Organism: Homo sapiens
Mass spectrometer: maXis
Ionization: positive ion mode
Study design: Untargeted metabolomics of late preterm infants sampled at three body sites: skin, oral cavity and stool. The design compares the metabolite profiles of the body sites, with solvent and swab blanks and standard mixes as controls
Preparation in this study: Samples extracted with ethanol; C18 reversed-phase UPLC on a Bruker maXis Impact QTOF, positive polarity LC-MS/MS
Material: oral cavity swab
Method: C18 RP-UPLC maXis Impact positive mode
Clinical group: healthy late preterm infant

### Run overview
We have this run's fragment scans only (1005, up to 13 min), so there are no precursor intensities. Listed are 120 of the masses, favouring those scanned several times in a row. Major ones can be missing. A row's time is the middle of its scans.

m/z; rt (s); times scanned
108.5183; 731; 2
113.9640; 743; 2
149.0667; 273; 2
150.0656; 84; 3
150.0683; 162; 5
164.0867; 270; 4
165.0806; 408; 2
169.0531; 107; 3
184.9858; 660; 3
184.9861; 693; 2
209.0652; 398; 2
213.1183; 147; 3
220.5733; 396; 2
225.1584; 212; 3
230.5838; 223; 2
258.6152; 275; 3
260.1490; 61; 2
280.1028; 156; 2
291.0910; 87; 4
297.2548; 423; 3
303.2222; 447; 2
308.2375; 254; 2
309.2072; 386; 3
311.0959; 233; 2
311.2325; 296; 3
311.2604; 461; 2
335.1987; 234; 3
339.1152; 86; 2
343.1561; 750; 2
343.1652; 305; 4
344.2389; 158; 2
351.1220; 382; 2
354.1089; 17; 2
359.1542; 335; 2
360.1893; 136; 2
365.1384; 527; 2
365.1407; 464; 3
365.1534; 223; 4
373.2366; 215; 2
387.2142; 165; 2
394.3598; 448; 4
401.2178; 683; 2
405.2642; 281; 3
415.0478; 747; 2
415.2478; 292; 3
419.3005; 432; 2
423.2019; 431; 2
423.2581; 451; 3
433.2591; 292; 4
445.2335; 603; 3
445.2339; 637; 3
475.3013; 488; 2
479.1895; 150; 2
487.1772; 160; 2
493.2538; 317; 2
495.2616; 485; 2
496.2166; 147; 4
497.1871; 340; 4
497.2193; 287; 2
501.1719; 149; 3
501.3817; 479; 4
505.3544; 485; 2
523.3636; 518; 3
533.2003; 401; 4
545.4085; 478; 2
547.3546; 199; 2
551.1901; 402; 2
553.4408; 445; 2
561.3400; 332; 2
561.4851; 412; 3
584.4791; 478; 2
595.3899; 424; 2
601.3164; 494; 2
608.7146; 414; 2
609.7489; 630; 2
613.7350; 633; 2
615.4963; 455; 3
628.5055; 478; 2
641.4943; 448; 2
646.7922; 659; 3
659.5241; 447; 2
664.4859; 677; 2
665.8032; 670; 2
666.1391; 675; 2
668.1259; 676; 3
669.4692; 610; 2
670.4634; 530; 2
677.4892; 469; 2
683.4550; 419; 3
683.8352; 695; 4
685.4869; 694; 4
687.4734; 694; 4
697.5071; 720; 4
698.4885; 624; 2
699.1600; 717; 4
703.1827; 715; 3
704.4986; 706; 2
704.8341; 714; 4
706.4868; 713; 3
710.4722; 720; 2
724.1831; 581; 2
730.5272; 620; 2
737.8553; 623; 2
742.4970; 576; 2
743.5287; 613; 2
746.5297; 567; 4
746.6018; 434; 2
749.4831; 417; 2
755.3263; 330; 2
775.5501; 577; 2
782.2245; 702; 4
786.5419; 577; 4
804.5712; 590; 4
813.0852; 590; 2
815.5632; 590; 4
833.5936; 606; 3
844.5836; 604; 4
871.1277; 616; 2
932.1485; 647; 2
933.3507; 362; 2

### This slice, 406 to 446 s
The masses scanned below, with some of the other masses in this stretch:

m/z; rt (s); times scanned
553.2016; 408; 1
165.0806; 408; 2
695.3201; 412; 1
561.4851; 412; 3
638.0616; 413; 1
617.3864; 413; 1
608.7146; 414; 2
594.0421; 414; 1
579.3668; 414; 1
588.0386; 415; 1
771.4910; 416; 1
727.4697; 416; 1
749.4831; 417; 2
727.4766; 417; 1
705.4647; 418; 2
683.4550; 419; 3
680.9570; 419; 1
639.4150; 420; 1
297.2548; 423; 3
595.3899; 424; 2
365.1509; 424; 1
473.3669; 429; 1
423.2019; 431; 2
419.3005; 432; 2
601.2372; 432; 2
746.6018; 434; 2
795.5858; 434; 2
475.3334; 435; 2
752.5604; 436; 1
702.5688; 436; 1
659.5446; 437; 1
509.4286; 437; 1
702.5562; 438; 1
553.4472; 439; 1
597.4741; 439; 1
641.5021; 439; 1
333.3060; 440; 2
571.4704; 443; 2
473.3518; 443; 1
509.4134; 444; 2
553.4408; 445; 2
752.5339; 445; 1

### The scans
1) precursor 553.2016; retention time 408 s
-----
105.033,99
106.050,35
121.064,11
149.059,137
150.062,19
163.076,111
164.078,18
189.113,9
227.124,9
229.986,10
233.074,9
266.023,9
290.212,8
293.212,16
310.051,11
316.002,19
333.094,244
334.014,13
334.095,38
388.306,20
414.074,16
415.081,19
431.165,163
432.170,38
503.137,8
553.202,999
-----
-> Ion formula probably C28H34NaO10+. A better scan would help confirm this. Estimated probability 0.73.
Peak formulas, by exact mass:
m/z 163.076 C10H11O2+
m/z 431.165 C21H28NaO8+
m/z 553.202 C28H34NaO10+ (precursor)
Ranked candidates for C28H34O10 [M+Na]+:
0.26 bis[2-(2-benzoyloxyethoxy)ethyl] hexanedioate, O=C(CCCCC(=O)OCCOCCOC(=O)c1ccccc1)OCCOCCOC(=O)c1ccccc1
0.74 something else

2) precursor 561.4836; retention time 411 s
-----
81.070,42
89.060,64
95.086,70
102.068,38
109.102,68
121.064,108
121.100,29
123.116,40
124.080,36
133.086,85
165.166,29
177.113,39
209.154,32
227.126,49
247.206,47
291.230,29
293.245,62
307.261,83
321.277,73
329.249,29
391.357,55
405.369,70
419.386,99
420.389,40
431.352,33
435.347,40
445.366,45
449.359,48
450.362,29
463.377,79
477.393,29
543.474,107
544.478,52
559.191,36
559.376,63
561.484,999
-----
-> Composition C36H65O4+; not identified further. A better scan would help confirm this. Estimated probability 0.97.
Peak formulas, by exact mass:
m/z 81.070 C6H9+
m/z 95.086 C7H11+
m/z 109.102 C8H13+
m/z 121.064 C8H9O+
m/z 121.100 C9H13+
m/z 123.116 C9H15+
m/z 165.166 C12H21+
m/z 209.154 C13H21O2+
m/z 227.126 C12H19O4+
m/z 247.206 C17H27O+
m/z 291.230 C19H31O2+
m/z 293.245 C19H33O2+
m/z 307.261 C20H35O2+
m/z 321.277 C21H37O2+
m/z 391.357 C26H47O2+
m/z 405.369 C27H49O2+
m/z 419.386 C28H51O2+
m/z 431.352 C28H47O3+
m/z 435.347 C27H47O4+
m/z 445.366 C29H49O3+
m/z 449.359 C28H49O4+
m/z 463.377 C29H51O4+ loss of C7H14
m/z 477.393 C30H53O4+ loss of C6H12
m/z 543.474 C36H63O3+ loss of H2O
m/z 561.484 C36H65O4+ (precursor)

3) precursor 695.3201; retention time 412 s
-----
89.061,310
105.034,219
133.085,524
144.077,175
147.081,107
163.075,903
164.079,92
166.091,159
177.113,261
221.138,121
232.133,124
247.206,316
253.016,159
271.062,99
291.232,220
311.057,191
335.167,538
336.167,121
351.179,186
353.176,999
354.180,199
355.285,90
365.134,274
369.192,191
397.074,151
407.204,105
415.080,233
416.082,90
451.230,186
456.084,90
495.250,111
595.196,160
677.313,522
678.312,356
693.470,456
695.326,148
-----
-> Formula candidates: C42H47O9+ 0.46; C37H47N2O11+ 0.13. Neutral losses: H2O to 677.313. Low-mass fragments fit 89.061 C4H9O2+.

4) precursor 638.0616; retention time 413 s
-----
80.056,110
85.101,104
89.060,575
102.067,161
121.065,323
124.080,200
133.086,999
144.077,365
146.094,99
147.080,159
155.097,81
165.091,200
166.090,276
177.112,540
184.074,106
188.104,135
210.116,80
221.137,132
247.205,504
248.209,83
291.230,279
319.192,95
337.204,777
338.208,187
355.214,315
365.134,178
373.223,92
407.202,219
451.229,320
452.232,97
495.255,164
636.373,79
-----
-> Low-mass fragments fit 89.060 C4H9O2+, 85.101 C6H13+.

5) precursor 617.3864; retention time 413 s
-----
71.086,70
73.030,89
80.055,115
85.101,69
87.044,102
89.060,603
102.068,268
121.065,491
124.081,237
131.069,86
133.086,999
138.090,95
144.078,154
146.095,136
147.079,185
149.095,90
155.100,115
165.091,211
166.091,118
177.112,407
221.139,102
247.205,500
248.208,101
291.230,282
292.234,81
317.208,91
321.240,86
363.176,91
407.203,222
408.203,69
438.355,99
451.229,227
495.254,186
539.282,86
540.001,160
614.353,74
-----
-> Low-mass fragments fit 89.060 C4H9O2+, 87.044 C4H7O2+, 85.101 C6H13+, 73.030 C3H5O2+, 71.086 C5H11+.

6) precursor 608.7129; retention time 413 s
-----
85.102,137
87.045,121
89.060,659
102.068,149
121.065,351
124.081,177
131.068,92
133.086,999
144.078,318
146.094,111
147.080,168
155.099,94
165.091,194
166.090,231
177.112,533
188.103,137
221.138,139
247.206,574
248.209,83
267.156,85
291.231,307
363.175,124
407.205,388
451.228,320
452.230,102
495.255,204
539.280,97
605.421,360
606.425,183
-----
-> Low-mass fragments fit 89.060 C4H9O2+, 87.045 C4H7O2+, 85.102 C6H13+.

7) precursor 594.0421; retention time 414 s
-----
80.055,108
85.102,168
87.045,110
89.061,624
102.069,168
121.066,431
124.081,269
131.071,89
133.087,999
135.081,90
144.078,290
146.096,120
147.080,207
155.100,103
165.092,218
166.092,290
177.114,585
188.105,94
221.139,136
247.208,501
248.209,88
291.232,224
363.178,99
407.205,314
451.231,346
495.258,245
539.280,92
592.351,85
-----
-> Low-mass fragments fit 89.061 C4H9O2+, 87.045 C4H7O2+, 85.102 C6H13+.

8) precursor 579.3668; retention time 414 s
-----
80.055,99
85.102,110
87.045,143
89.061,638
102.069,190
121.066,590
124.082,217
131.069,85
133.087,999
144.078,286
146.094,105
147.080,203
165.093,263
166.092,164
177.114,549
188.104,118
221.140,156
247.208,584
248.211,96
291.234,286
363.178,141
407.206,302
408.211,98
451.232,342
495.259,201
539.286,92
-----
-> Low-mass fragments fit 89.061 C4H9O2+, 87.045 C4H7O2+, 85.102 C6H13+.

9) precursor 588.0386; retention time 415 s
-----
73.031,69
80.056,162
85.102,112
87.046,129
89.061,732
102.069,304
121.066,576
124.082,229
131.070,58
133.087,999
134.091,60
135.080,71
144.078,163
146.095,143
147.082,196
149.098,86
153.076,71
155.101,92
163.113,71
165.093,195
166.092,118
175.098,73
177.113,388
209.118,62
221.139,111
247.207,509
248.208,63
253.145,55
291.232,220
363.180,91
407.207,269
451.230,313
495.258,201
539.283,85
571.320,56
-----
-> Low-mass fragments fit 89.061 C4H9O2+, 87.046 C4H7O2+, 85.102 C6H13+.

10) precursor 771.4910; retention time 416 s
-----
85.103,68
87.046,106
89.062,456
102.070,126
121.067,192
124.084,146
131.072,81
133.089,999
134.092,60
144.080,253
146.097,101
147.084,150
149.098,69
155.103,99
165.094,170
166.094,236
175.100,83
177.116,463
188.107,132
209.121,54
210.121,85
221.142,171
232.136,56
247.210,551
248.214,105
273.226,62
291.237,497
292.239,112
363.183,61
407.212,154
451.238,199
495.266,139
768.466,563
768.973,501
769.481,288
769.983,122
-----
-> Low-mass fragments fit 87.046 C4H7O2+, 85.103 C6H13+.

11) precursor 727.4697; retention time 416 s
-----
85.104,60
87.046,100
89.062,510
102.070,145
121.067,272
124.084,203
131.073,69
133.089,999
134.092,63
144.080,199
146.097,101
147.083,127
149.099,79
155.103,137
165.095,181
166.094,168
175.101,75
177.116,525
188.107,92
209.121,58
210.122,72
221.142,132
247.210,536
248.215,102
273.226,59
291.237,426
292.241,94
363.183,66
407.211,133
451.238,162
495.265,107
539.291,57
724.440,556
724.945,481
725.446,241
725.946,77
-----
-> Low-mass fragments fit 146.097 C10H12N+, 89.062 C4H9O2+.

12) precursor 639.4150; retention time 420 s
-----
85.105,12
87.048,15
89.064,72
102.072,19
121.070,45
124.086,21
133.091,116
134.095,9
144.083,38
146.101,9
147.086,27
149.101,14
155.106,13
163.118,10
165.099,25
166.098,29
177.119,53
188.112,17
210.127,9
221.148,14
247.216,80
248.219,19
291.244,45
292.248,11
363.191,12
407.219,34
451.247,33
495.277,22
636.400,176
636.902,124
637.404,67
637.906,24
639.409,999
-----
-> Ion formula probably C33H60NaO10+. A better scan would help confirm this.

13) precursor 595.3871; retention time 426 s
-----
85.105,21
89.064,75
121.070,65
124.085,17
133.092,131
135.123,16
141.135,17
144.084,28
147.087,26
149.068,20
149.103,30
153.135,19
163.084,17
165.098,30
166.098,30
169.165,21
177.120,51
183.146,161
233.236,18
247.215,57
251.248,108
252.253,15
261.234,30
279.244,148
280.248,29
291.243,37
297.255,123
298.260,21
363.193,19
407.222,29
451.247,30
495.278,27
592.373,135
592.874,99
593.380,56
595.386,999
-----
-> Ion formula probably C31H56NaO9+. A better scan would help confirm this.

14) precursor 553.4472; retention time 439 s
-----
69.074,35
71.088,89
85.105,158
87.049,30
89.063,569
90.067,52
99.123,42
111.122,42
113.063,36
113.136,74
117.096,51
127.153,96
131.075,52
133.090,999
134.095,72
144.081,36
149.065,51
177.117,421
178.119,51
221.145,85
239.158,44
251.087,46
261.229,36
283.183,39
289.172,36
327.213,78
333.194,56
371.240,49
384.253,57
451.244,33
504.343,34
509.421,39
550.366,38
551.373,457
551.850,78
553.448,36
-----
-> Ion formula probably C28H61N2O8+. This ion alone may not settle the call. Estimated probability 0.68.
Peak formulas, by exact mass:
m/z 239.158 C16H19N2+
m/z 327.213 C13H31N2O7+
m/z 371.240 C15H35N2O8+
m/z 553.448 C28H61N2O8+ (precursor)

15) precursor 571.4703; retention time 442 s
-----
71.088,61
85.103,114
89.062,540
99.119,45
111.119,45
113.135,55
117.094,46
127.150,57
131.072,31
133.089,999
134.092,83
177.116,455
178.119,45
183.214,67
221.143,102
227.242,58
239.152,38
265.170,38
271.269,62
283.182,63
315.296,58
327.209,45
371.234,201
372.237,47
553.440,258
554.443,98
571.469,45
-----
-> Low-mass fragments fit 127.150 C9H19+, 89.062 C4H9O2+.

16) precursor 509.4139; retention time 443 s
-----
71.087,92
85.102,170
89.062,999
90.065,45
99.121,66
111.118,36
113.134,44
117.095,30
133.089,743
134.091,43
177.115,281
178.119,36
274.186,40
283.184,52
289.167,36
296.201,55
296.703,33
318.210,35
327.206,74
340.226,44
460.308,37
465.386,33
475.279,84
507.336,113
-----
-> Low-mass fragments fit 85.102 C6H13+, 71.087 C5H11+.

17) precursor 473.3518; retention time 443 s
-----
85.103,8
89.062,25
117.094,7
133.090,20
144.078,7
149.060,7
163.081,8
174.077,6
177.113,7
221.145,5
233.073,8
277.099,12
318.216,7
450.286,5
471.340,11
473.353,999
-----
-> Ion formula probably C26H49O7+. A better scan would help confirm this.

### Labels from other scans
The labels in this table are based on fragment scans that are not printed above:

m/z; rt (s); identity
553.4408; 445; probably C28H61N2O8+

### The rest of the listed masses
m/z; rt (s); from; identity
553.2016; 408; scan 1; tentatively C28H34NaO10+
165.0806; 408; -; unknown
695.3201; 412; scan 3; unknown
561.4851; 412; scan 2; probably C36H65O4+
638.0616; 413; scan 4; unknown
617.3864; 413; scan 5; unknown
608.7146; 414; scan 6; unknown
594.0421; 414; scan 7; unknown
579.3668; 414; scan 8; unknown
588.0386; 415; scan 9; unknown
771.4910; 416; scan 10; unknown
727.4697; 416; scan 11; unknown
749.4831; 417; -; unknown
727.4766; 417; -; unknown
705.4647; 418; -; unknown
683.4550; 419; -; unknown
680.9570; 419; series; likely a PEG-type polymer or detergent, in a series 44.026 Da apart in neutral mass
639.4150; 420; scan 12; tentatively C33H60NaO10+
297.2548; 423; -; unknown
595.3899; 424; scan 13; tentatively C31H56NaO9+
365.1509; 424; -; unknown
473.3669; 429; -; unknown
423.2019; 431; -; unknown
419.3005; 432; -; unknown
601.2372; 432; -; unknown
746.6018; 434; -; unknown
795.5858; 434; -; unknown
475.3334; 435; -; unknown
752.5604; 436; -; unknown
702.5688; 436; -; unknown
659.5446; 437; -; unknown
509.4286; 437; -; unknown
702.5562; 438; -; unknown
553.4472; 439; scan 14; tentatively C28H61N2O8+
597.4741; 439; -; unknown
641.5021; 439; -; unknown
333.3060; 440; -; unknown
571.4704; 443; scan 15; unknown
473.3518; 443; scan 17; tentatively C26H49O7+
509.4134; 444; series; likely a PEG-type polymer or detergent, in a series 44.026 Da apart in neutral mass
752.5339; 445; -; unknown